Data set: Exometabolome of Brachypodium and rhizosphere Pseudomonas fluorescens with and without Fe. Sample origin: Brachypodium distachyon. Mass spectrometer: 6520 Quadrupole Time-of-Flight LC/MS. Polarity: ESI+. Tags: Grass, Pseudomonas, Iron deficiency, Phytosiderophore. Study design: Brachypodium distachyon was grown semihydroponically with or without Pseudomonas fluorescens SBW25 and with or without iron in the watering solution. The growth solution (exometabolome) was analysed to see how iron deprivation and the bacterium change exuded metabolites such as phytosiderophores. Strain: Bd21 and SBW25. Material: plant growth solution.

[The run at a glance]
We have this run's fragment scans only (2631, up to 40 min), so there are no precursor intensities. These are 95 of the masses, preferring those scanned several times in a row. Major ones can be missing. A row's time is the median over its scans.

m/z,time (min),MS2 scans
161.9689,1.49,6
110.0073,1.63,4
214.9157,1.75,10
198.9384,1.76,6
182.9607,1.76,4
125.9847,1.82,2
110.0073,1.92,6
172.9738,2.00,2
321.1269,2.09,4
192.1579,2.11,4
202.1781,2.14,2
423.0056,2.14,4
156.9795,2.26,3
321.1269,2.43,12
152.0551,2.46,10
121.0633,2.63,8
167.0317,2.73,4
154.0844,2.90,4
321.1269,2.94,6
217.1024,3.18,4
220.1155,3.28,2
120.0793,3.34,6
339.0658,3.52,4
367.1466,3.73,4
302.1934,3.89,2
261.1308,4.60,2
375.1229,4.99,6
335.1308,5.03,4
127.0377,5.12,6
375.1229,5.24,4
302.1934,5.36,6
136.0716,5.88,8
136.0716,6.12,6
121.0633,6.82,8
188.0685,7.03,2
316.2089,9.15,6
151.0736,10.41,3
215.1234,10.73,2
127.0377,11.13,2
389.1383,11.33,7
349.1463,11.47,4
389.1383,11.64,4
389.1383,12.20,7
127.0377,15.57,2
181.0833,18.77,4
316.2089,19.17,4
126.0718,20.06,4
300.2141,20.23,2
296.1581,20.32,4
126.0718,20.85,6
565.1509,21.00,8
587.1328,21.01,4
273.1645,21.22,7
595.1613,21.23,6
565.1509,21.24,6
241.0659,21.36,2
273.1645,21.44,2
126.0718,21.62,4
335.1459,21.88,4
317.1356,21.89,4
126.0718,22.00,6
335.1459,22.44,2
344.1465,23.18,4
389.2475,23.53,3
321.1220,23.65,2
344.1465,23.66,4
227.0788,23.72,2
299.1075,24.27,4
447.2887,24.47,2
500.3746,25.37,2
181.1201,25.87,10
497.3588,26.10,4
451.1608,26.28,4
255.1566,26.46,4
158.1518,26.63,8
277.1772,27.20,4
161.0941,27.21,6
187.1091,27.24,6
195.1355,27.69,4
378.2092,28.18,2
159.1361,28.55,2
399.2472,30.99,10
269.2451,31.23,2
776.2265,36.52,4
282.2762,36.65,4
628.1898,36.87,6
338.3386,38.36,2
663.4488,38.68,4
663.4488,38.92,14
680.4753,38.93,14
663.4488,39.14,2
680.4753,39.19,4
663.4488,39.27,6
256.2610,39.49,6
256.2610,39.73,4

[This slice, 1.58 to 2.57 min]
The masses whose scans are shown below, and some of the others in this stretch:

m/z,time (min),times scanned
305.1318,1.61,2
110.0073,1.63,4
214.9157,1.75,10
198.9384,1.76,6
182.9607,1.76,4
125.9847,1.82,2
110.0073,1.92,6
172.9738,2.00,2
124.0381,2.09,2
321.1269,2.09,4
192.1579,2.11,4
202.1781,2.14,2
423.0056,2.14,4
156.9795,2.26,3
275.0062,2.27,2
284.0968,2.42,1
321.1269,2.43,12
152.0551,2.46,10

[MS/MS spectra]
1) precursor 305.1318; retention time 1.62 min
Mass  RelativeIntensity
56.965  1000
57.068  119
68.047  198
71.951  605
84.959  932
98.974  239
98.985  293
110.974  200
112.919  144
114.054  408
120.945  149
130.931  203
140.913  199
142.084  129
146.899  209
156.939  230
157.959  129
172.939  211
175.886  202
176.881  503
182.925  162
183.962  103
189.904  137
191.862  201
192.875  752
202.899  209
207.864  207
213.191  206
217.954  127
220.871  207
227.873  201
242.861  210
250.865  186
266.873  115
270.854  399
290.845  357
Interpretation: By mass alone: 114.054 C5H8NO2+, 57.068 C4H9+. Formula: undetermined. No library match.

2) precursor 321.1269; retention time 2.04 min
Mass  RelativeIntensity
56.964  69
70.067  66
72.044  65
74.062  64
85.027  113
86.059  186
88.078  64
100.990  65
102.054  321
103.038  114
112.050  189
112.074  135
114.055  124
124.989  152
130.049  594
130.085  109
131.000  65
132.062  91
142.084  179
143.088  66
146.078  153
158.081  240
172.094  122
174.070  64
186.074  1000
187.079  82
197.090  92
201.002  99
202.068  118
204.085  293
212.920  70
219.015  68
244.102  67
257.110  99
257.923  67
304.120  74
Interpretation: Ion C12H21N2O8+, likely [M+H]+ of C12H20N2O8; structure open. Confidence 0.98.
Ranked candidates for C12H20N2O8 [M+H]+: 3-epi-3-hydroxy-2'-deoxymugineic acid, O=C(O)C(O)CCNC(CCN1CC(O)C1C(=O)O)C(=O)O: 0.39; Mugineic acid, O=C(O)C(O)CCNC(C(=O)O)C(O)CN1CCC1C(=O)O: 0.04; something else: 0.57
Peak assignments: 257.110 C11H17N2O5+; 244.102 C7H18NO8+; 204.085 C8H14NO5+; 197.090 C9H13N2O3+; 186.074 C8H12NO4+; 172.094 C8H14NO3+; 158.081 C7H12NO3+; 142.084 C7H12NO2+; 130.085 C6H12NO2+; 130.049 C5H8NO3+; 114.055 C5H8NO2+; 112.074 C6H10NO+; 103.038 C4H7O3+; 102.054 C4H8NO2+; 86.059 C4H8NO+; 85.027 C4H5O2+; 72.044 C3H6NO+

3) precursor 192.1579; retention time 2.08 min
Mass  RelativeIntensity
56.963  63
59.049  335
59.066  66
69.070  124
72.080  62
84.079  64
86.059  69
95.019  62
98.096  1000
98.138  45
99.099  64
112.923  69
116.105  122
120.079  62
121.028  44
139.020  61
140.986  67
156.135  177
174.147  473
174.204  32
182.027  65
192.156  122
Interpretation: Ion formula C9H22NO3+; adduct and structure open. Confidence 1.00.
Ranked candidates for C9H21NO3 [M+H]+: Triisopropanolamine, CC(O)CN(CC(C)O)CC(C)O: 0.19; something else: 0.81
Peak assignments: 192.156 C9H22NO3+ (precursor); 174.147 C9H20NO2+; 116.105 C6H14NO+; 98.096 C6H12N+; 86.059 C4H8NO+; 72.080 C4H10N+; 69.070 C5H9+; 59.049 C3H7O+

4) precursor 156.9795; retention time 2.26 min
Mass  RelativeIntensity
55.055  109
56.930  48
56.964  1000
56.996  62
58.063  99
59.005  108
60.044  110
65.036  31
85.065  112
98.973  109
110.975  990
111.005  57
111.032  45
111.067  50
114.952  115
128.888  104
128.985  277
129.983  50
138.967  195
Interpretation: Likely inorganic or metal-containing ion. Confidence 0.80.

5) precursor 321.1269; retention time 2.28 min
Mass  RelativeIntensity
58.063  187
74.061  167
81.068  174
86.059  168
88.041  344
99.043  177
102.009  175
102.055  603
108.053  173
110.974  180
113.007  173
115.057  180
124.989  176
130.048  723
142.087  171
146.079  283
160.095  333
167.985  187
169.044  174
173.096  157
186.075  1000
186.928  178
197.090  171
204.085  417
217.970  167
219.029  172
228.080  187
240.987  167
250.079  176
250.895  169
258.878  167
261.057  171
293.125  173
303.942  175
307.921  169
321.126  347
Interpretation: Ion C12H21N2O8+, likely [M+H]+ of C12H20N2O8; structure open. Confidence 0.95.
Ranked candidates for C12H20N2O8 [M+H]+: 3-epi-3-hydroxy-2'-deoxymugineic acid, O=C(O)C(O)CCNC(CCN1CC(O)C1C(=O)O)C(=O)O: 0.15; Mugineic acid, O=C(O)C(O)CCNC(C(=O)O)C(O)CN1CCC1C(=O)O: 0.05; something else: 0.80
Peak assignments: 321.126 C12H21N2O8+ (precursor); 261.057 C10H13O8+; 204.085 C8H14NO5+; 197.090 C9H13N2O3+; 186.075 C8H12NO4+; 169.044 C3H9N2O6+; 160.095 C7H14NO3+; 130.048 C5H8NO3+; 102.055 C4H8NO2+; 99.043 C5H7O2+; 86.059 C4H8NO+; 81.068 C6H9+

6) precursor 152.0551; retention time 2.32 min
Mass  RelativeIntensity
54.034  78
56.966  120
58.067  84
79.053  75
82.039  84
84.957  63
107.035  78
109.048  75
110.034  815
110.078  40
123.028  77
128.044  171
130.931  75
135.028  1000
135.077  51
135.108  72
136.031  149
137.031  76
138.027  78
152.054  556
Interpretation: Ion formula C5H6N5O+; adduct and structure open. A better scan would help confirm this. Confidence 0.98.
Peak assignments: 152.054 C5H6N5O+ (precursor); 135.028 C5H3N4O+; 123.028 C4H3N4O+; 110.034 C4H4N3O+; 107.035 C4H3N4+; 82.039 C3H4N3+; 54.034 C3H4N+

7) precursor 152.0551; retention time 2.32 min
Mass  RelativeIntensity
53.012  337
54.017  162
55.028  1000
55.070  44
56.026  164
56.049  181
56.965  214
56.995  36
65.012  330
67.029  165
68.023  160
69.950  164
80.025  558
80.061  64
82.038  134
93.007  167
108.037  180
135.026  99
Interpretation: Ion formula C5H6N5O+; adduct and structure open. A better scan would help confirm this. Confidence 0.98.
Peak assignments: 93.007 C4HN2O+; 67.029 C3H3N2+; 65.012 C3HN2+; 56.049 C3H6N+; 55.028 C2H3N2+

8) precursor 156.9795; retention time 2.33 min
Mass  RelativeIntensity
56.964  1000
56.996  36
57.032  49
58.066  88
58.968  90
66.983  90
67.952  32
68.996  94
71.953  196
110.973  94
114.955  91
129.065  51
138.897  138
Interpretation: Likely inorganic or metal-containing ion. Confidence 0.80.

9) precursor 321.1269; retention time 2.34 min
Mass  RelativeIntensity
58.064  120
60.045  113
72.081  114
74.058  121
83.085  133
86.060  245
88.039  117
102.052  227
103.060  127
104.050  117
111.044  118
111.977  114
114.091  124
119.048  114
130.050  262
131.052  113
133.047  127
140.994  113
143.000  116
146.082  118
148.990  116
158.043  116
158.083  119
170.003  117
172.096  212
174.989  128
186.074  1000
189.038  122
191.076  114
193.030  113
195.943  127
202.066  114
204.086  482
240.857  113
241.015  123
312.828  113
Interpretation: Ion C12H21N2O8+, likely [M+H]+ of C12H20N2O8; structure open. A better scan would help confirm this. Confidence 0.88.
Ranked candidates for C12H20N2O8 [M+H]+: 3-epi-3-hydroxy-2'-deoxymugineic acid, O=C(O)C(O)CCNC(CCN1CC(O)C1C(=O)O)C(=O)O: 0.12; Mugineic acid, O=C(O)C(O)CCNC(C(=O)O)C(O)CN1CCC1C(=O)O: 0.04; something else: 0.84
Peak assignments: 204.086 C8H14NO5+; 189.038 C7H9O6+; 186.074 C8H12NO4+; 172.096 C8H14NO3+; 158.083 C10H10N2+•; 158.043 C6H8NO4+; 146.082 C9H10N2+•; 130.050 C5H8NO3+; 119.048 C8H7O+; 114.091 C6H12NO+; 111.044 C6H7O2+; 88.039 C3H6NO2+; 86.060 C4H8NO+; 83.085 C6H11+; 72.081 C4H10N+; 58.064 C3H8N+

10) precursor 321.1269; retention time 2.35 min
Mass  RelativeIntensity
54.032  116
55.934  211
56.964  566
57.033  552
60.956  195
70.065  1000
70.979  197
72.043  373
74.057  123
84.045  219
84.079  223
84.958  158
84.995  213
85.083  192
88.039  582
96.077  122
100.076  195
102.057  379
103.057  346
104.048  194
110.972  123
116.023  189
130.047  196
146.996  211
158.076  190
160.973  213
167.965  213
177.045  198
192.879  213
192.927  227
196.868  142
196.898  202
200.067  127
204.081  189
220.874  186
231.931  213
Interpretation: Ion formula probably C12H21N2O8+. Some main peaks are unassigned, so the spectrum may be mixed.

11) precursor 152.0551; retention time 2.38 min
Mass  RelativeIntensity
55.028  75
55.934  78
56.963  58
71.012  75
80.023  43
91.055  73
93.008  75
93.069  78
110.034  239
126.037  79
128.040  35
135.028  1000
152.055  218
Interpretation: Ion formula C5H6N5O+; adduct and structure open. A better scan would help confirm this.

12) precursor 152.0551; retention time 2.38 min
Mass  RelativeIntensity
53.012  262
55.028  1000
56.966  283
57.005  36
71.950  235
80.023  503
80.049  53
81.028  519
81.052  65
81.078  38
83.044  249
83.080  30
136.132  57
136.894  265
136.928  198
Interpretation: Ion formula C5H6N5O+; adduct and structure open. Confidence 0.98.
Peak assignments: 80.023 C3H2N3+; 55.028 C2H3N2+; 53.012 C2HN2+

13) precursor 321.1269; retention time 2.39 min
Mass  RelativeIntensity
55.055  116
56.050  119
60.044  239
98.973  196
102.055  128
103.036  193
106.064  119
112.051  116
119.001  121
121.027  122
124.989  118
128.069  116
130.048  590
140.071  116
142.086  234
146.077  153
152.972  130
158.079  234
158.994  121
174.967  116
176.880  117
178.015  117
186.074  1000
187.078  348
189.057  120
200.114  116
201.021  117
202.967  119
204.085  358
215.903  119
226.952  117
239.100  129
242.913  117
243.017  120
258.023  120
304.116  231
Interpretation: Ion C12H21N2O8+, likely [M+H]+ of C12H20N2O8; structure open. Confidence 0.88.
Ranked candidates for C12H20N2O8 [M+H]+: Mugineic acid, O=C(O)C(O)CCNC(C(=O)O)C(O)CN1CCC1C(=O)O: 0.38; 3-epi-3-hydroxy-2'-deoxymugineic acid, O=C(O)C(O)CCNC(CCN1CC(O)C1C(=O)O)C(=O)O: 0.18; something else: 0.44
Peak assignments: 239.100 C11H15N2O4+; 204.085 C8H14NO5+; 186.074 C8H12NO4+; 158.079 C7H12NO3+; 130.048 C5H8NO3+; 128.069 C6H10NO2+; 121.027 C7H5O2+; 106.064 C7H8N+; 102.055 C4H8NO2+; 60.044 C2H6NO+; 56.050 C3H6N+

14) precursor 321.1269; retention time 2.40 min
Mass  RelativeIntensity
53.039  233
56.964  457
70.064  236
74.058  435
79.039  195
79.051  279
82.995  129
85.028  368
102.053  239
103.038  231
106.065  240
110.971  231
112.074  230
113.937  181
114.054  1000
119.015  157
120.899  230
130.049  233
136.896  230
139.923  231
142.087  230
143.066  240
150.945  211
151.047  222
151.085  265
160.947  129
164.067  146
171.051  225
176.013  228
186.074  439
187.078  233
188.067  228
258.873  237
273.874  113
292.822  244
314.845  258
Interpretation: [M+H]+ of C12H20N2O8; best candidate, uncertain: Mugineic acid, O=C(O)C(O)CCNC(C(=O)O)C(O)CN1CCC1C(=O)O.

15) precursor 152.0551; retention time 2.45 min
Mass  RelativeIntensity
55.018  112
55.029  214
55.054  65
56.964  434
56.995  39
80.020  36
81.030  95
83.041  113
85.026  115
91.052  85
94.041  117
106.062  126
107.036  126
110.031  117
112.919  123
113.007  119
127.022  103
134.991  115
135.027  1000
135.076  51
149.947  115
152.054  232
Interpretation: Ion formula C5H6N5O+; adduct and structure open. A better scan would help confirm this.

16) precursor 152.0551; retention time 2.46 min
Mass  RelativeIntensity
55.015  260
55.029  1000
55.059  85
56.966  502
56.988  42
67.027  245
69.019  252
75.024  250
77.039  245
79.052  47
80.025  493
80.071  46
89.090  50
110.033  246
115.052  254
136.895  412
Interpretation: Ion formula C5H6N5O+; adduct and structure open. Some main peaks are unassigned, so the spectrum may be mixed.

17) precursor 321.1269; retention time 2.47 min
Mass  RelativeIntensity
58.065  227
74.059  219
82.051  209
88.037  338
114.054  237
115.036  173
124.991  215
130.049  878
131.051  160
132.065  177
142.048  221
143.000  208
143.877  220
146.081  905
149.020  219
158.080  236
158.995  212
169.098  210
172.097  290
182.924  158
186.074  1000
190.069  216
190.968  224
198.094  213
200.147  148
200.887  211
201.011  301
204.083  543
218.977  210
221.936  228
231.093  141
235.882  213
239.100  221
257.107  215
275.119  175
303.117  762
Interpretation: Ion C12H21N2O8+, likely [M+H]+ of C12H20N2O8; structure open. Confidence 0.99.
Ranked candidates for C12H20N2O8 [M+H]+: 3-epi-3-hydroxy-2'-deoxymugineic acid, O=C(O)C(O)CCNC(CCN1CC(O)C1C(=O)O)C(=O)O: 0.13; Mugineic acid, O=C(O)C(O)CCNC(C(=O)O)C(O)CN1CCC1C(=O)O: 0.07; CC(NC(CCNC(CCC(=O)O)C(=O)O)C(=O)O)C(=O)O (in silico): 0.05; something else: 0.75
Peak assignments: 303.117 C12H19N2O7+; 239.100 C11H15N2O4+; 198.094 C6H16NO6+; 190.968 C4HNO8+•; 190.069 C7H12NO5+; 186.074 C8H12NO4+; 172.097 C11H12N2+•; 158.080 C7H12NO3+; 146.081 C6H12NO3+; 142.048 C6H8NO3+; 132.065 C5H10NO3+; 130.049 C5H8NO3+; 114.054 C5H8NO2+; 74.059 C3H8NO+; 58.065 C3H8N+

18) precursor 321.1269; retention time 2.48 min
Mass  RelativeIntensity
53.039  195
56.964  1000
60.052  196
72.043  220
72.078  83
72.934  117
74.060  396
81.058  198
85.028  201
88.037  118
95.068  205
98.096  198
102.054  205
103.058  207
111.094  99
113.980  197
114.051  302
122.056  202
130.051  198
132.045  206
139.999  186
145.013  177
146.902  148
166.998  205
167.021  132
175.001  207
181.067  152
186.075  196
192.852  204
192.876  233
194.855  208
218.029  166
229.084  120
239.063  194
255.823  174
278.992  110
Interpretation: Ion formula probably C12H21N2O8+.

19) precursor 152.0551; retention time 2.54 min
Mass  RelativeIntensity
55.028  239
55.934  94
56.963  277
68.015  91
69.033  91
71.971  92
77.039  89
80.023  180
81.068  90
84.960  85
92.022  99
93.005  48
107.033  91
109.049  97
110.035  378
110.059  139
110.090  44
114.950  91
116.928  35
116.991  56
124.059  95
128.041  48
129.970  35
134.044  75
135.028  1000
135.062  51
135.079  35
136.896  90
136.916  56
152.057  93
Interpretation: Ion formula C5H6N5O+; adduct and structure open. A better scan would help confirm this. Confidence 0.96.
Peak assignments: 152.057 C5H6N5O+ (precursor); 135.028 C5H3N4O+; 80.023 C3H2N3+; 55.028 C2H3N2+

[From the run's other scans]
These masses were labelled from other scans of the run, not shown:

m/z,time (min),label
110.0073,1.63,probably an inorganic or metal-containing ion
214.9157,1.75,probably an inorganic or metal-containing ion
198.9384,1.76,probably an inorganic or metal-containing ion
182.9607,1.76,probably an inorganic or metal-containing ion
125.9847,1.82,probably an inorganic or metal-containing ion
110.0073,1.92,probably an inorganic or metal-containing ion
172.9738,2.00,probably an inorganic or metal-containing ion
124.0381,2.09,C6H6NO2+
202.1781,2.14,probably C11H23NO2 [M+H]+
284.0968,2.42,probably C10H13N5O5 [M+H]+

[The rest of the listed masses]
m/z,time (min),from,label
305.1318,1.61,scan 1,no label
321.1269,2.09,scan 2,probably C12H20N2O8 [M+H]+
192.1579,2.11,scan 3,C9H22NO3+
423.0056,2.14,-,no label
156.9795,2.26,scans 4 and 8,probably an inorganic or metal-containing ion
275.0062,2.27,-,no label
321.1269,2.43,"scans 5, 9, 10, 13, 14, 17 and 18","tentatively Mugineic acid, C12H20N2O8 [M+H]+"
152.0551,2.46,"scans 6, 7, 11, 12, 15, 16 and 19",probably C5H6N5O+